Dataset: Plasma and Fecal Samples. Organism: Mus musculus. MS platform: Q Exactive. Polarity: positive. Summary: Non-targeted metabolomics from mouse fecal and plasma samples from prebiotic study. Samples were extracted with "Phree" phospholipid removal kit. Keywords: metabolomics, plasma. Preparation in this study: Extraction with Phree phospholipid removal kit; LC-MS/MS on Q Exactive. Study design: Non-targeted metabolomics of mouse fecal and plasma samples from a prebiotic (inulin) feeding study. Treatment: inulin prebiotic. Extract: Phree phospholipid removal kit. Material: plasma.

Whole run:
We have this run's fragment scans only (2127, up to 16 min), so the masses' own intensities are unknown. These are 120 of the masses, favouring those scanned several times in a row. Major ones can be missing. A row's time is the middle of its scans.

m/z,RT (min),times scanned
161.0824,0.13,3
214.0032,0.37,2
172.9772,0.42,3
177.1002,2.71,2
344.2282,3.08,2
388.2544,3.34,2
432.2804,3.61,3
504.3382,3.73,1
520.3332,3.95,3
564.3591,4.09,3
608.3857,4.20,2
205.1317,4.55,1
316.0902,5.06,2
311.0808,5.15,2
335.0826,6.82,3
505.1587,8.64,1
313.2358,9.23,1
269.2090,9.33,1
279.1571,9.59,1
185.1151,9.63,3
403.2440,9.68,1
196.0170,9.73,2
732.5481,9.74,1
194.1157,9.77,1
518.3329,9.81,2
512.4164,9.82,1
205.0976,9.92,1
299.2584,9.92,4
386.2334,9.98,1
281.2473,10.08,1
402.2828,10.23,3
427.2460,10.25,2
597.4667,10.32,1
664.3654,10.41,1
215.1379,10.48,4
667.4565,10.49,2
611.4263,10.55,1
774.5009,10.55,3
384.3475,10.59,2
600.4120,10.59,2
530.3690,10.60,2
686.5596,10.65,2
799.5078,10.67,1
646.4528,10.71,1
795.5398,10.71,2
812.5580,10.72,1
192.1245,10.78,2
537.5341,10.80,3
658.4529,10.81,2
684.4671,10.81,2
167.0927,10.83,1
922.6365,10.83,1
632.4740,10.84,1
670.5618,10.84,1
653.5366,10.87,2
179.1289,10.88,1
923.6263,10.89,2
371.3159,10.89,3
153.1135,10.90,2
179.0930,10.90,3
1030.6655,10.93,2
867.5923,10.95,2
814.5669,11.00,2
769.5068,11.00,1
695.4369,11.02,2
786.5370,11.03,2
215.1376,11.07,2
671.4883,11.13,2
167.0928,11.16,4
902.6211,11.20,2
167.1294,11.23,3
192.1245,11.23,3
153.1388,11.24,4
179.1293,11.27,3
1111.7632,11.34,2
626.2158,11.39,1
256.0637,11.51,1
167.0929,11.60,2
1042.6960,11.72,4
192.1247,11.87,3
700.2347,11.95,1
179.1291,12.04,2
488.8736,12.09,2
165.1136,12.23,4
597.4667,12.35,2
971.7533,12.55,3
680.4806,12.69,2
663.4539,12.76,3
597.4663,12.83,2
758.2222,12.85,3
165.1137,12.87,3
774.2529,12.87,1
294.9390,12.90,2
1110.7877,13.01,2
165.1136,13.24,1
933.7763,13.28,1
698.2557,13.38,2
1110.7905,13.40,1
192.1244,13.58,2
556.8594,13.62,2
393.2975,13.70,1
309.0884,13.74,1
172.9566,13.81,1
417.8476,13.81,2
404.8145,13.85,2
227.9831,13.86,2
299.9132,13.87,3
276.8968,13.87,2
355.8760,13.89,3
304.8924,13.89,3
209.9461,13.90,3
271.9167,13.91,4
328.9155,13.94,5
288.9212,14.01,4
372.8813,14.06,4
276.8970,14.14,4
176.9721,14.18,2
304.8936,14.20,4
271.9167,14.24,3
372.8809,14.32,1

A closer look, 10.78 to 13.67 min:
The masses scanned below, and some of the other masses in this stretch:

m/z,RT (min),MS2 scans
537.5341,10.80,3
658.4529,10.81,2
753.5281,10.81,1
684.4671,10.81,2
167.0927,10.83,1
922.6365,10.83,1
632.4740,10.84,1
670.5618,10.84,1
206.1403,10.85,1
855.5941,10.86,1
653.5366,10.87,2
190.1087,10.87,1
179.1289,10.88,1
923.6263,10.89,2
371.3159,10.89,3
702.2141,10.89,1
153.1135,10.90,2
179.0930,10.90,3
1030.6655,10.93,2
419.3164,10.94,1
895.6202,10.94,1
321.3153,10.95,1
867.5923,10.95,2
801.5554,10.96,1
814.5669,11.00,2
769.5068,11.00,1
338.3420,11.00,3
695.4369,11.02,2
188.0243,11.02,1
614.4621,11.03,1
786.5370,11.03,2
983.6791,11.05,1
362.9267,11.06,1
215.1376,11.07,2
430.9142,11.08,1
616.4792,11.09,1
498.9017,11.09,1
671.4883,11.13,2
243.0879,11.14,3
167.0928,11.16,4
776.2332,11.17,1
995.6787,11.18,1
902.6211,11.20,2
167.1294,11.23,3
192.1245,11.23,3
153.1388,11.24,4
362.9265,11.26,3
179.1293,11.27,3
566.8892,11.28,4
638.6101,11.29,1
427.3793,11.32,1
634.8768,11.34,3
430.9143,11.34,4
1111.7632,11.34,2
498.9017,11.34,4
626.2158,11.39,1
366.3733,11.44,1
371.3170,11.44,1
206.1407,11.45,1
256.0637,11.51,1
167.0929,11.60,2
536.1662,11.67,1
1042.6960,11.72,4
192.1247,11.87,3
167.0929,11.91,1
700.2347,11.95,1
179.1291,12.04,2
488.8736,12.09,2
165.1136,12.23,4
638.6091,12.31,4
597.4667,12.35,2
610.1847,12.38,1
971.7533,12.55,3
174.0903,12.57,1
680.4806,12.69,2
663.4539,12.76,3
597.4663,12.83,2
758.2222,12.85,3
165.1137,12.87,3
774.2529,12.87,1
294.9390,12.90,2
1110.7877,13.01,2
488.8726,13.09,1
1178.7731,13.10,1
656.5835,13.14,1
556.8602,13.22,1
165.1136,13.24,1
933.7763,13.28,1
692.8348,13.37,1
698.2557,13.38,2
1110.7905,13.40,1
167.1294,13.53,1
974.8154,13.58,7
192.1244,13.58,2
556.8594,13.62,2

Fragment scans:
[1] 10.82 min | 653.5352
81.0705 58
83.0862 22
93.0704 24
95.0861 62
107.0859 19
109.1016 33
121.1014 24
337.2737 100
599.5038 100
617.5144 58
Tentative composition C39H73O7+.
Peak assignments:
  81.0705 C6H9+
  83.0862 C6H11+
  93.0704 C7H9+
  95.0861 C7H11+
  107.0859 C8H11+
  109.1016 C8H13+
  121.1014 C9H13+
  599.5038 C39H67O4+ (loss of 3 H2O)
  617.5144 C39H69O5+ (loss of 2 H2O)

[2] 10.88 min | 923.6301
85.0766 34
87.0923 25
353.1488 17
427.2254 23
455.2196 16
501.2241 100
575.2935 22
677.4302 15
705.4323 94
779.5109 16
Unassigned.

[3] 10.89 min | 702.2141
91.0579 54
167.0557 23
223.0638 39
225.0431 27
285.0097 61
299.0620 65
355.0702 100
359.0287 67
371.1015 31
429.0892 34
Reads as siloxane background ion. Confidence 0.95.

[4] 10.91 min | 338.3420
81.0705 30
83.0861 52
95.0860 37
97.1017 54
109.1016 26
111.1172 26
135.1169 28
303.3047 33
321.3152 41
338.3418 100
Likely formula C22H43NO ([M+H]+, ion C22H44NO+). Confidence 0.98.
Peak assignments:
  81.0705 C6H9+
  83.0861 C6H11+
  95.0860 C7H11+
  97.1017 C7H13+
  109.1016 C8H13+
  111.1172 C8H15+
  135.1169 C10H15+
  303.3047 C22H39+ (loss of H2O + NH3)
  338.3418 C22H44NO+ (precursor)

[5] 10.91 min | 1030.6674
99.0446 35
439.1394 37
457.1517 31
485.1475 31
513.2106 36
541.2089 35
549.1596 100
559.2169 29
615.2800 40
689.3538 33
Unassigned.

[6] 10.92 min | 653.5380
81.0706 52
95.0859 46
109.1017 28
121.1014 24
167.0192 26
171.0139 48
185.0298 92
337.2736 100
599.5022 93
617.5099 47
Tentative composition C39H73O7+. A better scan would help confirm this. Confidence 0.70.
Peak assignments:
  81.0706 C6H9+
  95.0859 C7H11+
  109.1017 C8H13+
  121.1014 C9H13+
  167.0192 C4H7O7+

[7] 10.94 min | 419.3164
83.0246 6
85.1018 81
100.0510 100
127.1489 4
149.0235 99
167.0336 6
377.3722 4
Likely formula C26H42O4 ([M+H]+, ion C26H43O4+). Confidence 0.97. Likely class: Benzene and substituted derivatives.
Peak assignments:
  85.1018 C6H13+
  127.1489 C9H19+
  149.0235 C8H5O3+
  167.0336 C8H7O4+
Ranked candidates for C26H42O4 [M+H]+:
  Diisononyl phthalate, CC(C)CCCCCCOC(=O)c1ccccc1C(=O)OCCCCCCC(C)C 25%
  Bis(3,5,5-trimethylhexyl) phthalate, CC(CCOC(=O)c1ccccc1C(=O)OCCC(C)CC(C)(C)C)CC(C)(C)C 8%
  Dinonyl phthalate, CCCCCCCCCOC(=O)c1ccccc1C(=O)OCCCCCCCCC 6%
  bis(4,5-dimethylheptyl) benzene-1,2-dicarboxylate, CCC(C)C(C)CCCOC(=O)c1ccccc1C(=O)OCCCC(C)C(C)CC 4%
  Octyl decyl phthalate, CCCCCCCCCCOC(=O)c1ccccc1C(=O)OCCCCCCCC 4%
  not listed 53%

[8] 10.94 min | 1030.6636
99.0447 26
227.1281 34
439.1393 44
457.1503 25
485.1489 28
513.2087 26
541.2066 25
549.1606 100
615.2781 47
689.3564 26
Unassigned.

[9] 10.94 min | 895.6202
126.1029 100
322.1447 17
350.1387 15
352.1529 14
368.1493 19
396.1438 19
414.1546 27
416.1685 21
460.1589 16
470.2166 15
No annotation.

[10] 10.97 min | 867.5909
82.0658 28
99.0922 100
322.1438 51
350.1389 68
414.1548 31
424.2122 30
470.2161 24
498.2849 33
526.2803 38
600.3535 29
Unknown.

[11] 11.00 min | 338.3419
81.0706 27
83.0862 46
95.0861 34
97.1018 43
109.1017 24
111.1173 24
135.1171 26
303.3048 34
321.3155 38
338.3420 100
Likely formula C22H43NO ([M+H]+, ion C22H44NO+). Confidence 0.98.
Peak assignments:
  81.0706 C6H9+
  83.0862 C6H11+
  95.0861 C7H11+
  97.1018 C7H13+
  109.1017 C8H13+
  111.1173 C8H15+
  135.1171 C10H15+
  303.3048 C22H39+ (loss of H2O + NH3)
  321.3155 C22H41O+ (loss of NH3)
  338.3420 C22H44NO+ (precursor)

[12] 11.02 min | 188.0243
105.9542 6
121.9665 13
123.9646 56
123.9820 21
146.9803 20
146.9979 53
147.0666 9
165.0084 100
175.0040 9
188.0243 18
Reads as iron adduct ion (FeC5H12N2O2+). Confidence 0.81.

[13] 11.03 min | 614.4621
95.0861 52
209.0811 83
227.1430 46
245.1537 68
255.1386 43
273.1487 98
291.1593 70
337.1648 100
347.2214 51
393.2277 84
Not annotated.

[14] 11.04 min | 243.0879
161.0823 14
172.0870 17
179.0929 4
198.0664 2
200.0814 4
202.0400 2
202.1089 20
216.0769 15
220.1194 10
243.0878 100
Ion formula C12H11N4O2+; adduct and structure open. Confidence 1.00.
Peak assignments:
  161.0823 C8H9N4+ (loss of C4H2O2)
  172.0870 C10H10N3+ (loss of C2HNO2)
  198.0664 C11H8N3O+ (loss of CH3NO)
  216.0769 C11H10N3O2+ (loss of HCN)
  243.0878 C12H11N4O2+ (precursor)

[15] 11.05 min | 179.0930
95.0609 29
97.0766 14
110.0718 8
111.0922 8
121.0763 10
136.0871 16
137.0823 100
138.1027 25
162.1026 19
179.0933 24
Likely formula C8H10N4O ([M+H]+, ion C8H11N4O+). Confidence 0.81.
Peak assignments:
  95.0609 C5H7N2+ (loss of C3H4N2O)
  97.0766 C5H9N2+ (loss of C3H2N2O)
  110.0718 C5H8N3+ (loss of C3H3NO)
  111.0922 C6H11N2+ (loss of C2N2O)
  121.0763 C7H9N2+ (loss of CH2N2O)
  136.0871 C7H10N3+ (loss of HNCO)
  137.0823 C6H9N4+ (loss of C2H2O)
  179.0933 C8H11N4O+ (precursor)

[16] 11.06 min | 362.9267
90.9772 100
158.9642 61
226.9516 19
Reads as salt cluster ion. Confidence 0.80.

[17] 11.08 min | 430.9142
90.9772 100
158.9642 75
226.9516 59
Reads as salt cluster ion. Confidence 0.84.

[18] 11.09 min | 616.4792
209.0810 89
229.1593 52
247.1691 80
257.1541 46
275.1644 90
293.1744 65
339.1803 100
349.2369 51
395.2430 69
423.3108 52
Unassigned.

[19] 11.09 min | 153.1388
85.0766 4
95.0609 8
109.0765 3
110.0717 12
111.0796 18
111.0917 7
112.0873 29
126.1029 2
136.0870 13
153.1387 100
Tentative composition C9H17N2+. This spectrum alone may not be enough to confirm it.

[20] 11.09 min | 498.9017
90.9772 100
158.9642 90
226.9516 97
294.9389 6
Reads as salt cluster ion. Confidence 0.96.

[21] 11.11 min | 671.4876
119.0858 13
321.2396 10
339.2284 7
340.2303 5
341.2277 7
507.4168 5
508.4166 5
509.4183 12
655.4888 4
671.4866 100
Not annotated.

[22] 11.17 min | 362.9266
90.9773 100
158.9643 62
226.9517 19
Reads as salt cluster ion. Confidence 0.80.

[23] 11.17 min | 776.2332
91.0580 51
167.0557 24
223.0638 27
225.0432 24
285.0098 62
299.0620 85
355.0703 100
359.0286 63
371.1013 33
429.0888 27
Reads as siloxane background ion. Confidence 0.95.

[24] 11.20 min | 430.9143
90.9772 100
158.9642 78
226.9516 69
Reads as salt cluster ion. Confidence 0.84.

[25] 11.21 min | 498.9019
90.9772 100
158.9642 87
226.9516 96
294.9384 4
Reads as salt cluster ion. Confidence 0.96.

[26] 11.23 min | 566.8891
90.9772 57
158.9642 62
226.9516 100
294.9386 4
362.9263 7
Reads as salt cluster ion. Confidence 0.80.

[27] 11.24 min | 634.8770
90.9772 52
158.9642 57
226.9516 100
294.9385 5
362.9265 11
Reads as salt cluster ion. Confidence 0.80.

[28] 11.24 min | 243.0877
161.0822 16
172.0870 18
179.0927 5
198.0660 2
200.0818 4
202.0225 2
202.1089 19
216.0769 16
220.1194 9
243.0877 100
Ion formula C12H11N4O2+; adduct and structure open. Confidence 1.00.
Peak assignments:
  161.0822 C8H9N4+ (loss of C4H2O2)
  172.0870 C10H10N3+ (loss of C2HNO2)
  198.0660 C11H8N3O+ (loss of CH3NO)
  200.0818 C11H10N3O+ (loss of HNCO)
  216.0769 C11H10N3O2+ (loss of HCN)
  243.0877 C12H11N4O2+ (precursor)

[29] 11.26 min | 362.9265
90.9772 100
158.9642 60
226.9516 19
Reads as salt cluster ion. Confidence 0.80.

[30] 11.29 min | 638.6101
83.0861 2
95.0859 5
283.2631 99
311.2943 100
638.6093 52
Ion formula C40H80NO4+; adduct and structure open.

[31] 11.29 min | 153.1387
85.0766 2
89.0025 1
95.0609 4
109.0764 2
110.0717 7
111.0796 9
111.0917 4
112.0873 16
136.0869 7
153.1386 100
Tentative composition C9H17N2+. This spectrum alone may not be enough to confirm it.

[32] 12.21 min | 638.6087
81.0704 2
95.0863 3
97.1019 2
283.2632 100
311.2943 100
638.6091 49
Ion formula C40H80NO4+; adduct and structure open.

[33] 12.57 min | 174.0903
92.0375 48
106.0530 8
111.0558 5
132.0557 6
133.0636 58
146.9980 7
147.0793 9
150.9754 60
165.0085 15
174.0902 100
Precursor loses HCN to 147.0793.

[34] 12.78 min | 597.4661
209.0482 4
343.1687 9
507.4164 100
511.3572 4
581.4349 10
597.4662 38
Ranked ion formulas (unconfirmed): C34H65N2O4S+ 0.13.

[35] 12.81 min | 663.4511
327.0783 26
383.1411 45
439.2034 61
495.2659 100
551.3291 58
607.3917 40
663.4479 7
Likely Tris(2,4-di-tert-butylphenyl)phosphate, CC(C)(C)c1ccc(OP(=O)(Oc2ccc(C(C)(C)C)cc2C(C)(C)C)Oc2ccc(C(C)(C)C)cc2C(C)(C)C)c(C(C)(C)C)c1 (C42H63O4P, [M+H]+). Confidence 0.77.
Peak assignments:
  327.0783 C18H16O4P+
  383.1411 C22H24O4P+
  439.2034 C26H32O4P+
  551.3291 C34H48O4P+ (loss of C8H16)
  607.3917 C38H56O4P+ (loss of C4H8)
  663.4479 C42H64O4P+ (precursor)
Ranked candidates for C42H63O4P [M+H]+:
  Tris(2,4-di-tert-butylphenyl)phosphate, CC(C)(C)c1ccc(OP(=O)(Oc2ccc(C(C)(C)C)cc2C(C)(C)C)Oc2ccc(C(C)(C)C)cc2C(C)(C)C)c(C(C)(C)C)c1 77%
  tris(3,5-ditert-butylphenyl) phosphate, CC(C)(C)c1cc(OP(=O)(Oc2cc(C(C)(C)C)cc(C(C)(C)C)c2)Oc2cc(C(C)(C)C)cc(C(C)(C)C)c2)cc(C(C)(C)C)c1 4%
  not listed 19%

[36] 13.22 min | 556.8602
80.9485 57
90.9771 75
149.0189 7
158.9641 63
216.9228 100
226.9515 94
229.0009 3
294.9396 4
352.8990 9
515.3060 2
Reads as inorganic or metal-containing ion. Confidence 0.80.

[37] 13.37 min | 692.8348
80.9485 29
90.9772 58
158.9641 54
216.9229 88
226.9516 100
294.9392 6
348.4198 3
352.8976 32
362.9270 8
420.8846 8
Reads as inorganic or metal-containing ion. Confidence 0.80.

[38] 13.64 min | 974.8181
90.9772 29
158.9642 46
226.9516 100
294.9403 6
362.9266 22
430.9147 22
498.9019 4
Reads as salt cluster ion. Confidence 0.88.

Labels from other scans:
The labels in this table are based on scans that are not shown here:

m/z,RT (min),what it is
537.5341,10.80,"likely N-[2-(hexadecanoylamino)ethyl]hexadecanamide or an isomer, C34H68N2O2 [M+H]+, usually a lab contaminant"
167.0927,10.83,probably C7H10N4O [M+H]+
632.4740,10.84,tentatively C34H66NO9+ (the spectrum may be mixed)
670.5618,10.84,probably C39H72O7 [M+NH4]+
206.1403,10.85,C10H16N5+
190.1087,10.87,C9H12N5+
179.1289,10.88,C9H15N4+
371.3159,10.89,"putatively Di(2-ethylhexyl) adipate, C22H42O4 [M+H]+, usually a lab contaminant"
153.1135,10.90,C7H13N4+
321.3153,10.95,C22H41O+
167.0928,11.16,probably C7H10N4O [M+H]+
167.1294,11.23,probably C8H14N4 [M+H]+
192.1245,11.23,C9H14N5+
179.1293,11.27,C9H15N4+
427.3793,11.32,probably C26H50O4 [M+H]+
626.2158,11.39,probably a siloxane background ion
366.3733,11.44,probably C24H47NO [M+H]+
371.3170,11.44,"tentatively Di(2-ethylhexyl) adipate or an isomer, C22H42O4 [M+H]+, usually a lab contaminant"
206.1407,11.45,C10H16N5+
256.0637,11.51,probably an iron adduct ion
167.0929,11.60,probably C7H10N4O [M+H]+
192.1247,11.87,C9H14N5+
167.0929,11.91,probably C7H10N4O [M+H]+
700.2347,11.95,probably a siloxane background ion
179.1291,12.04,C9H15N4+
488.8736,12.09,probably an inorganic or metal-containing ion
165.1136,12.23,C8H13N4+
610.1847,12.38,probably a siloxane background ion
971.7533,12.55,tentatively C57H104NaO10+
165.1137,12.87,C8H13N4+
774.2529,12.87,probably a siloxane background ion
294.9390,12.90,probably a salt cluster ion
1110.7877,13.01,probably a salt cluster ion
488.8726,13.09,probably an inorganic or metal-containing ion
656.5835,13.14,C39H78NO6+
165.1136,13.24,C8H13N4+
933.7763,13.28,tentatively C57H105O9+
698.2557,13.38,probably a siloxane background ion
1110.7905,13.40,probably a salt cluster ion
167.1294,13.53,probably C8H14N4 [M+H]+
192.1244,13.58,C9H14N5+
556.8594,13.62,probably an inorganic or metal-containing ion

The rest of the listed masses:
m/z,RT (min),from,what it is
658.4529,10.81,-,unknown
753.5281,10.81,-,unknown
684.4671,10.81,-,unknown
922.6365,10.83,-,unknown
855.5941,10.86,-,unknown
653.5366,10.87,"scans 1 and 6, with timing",probably [M+H]+ of the molecule that gives 670.5618 (C39H72O7)
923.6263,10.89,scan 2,unknown
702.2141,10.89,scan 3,probably a siloxane background ion
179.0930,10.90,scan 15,probably C8H10N4O [M+H]+
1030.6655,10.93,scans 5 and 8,unknown
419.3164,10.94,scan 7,probably C26H42O4 [M+H]+
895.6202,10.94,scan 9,unknown
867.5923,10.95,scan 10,unknown
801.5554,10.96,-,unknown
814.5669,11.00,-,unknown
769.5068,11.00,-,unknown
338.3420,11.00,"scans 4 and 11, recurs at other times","probably C22H43NO [M+H]+ (perhaps background, or a peak's tail)"
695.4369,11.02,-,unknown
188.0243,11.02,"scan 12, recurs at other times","probably an iron adduct ion (perhaps background, or a peak's tail)"
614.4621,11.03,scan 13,unknown
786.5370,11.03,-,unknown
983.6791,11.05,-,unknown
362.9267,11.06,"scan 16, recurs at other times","probably a salt cluster ion (perhaps background, or a peak's tail)"
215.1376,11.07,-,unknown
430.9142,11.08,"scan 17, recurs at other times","probably a salt cluster ion (perhaps background, or a peak's tail)"
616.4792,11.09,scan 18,unknown
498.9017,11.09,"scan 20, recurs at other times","probably a salt cluster ion (perhaps background, or a peak's tail)"
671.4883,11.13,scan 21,unknown
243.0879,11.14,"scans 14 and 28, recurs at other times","C12H11N4O2+ (perhaps background, or a peak's tail)"
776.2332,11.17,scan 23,probably a siloxane background ion
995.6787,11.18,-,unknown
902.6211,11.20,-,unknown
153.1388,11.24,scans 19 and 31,tentatively C9H17N2+
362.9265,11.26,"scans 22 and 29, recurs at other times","probably a salt cluster ion (perhaps background, or a peak's tail)"
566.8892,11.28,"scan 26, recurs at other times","probably a salt cluster ion (perhaps background, or a peak's tail)"
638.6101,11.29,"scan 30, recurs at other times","probably C40H80NO4+ (perhaps background, or a peak's tail)"
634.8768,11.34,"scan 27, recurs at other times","probably a salt cluster ion (perhaps background, or a peak's tail)"
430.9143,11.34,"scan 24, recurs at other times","probably a salt cluster ion (perhaps background, or a peak's tail)"
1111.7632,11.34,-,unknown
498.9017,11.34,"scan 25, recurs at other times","probably a salt cluster ion (perhaps background, or a peak's tail)"
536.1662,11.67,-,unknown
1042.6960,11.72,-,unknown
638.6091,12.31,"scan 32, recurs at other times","probably C40H80NO4+ (perhaps background, or a peak's tail)"
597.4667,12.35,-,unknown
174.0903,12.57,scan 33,unknown
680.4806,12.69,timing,"probably [M+NH4]+ of the molecule that gives 663.4539 (likely Tris(2,4-di-tert-butylphenyl)phosphate), usually a lab contaminant"
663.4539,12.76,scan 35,"likely Tris(2,4-di-tert-butylphenyl)phosphate, C42H63O4P [M+H]+, usually a lab contaminant"
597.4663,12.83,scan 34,unknown
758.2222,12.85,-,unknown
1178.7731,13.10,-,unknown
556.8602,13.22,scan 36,probably an inorganic or metal-containing ion
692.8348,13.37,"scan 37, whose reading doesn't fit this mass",unknown
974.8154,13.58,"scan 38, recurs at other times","probably a salt cluster ion (perhaps background, or a peak's tail)"

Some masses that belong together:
- At 10.84 min, 2 masses probably come from one molecule, C39H72O7: 670.5618 [M+NH4]+ and 653.5366 [M+H]+.
- At 12.76 min, 2 masses probably come from one molecule, likely Tris(2,4-di-tert-butylphenyl)phosphate (C42H63O4P), usually a lab contaminant: 663.4539 [M+H]+ and 680.4806 [M+NH4]+.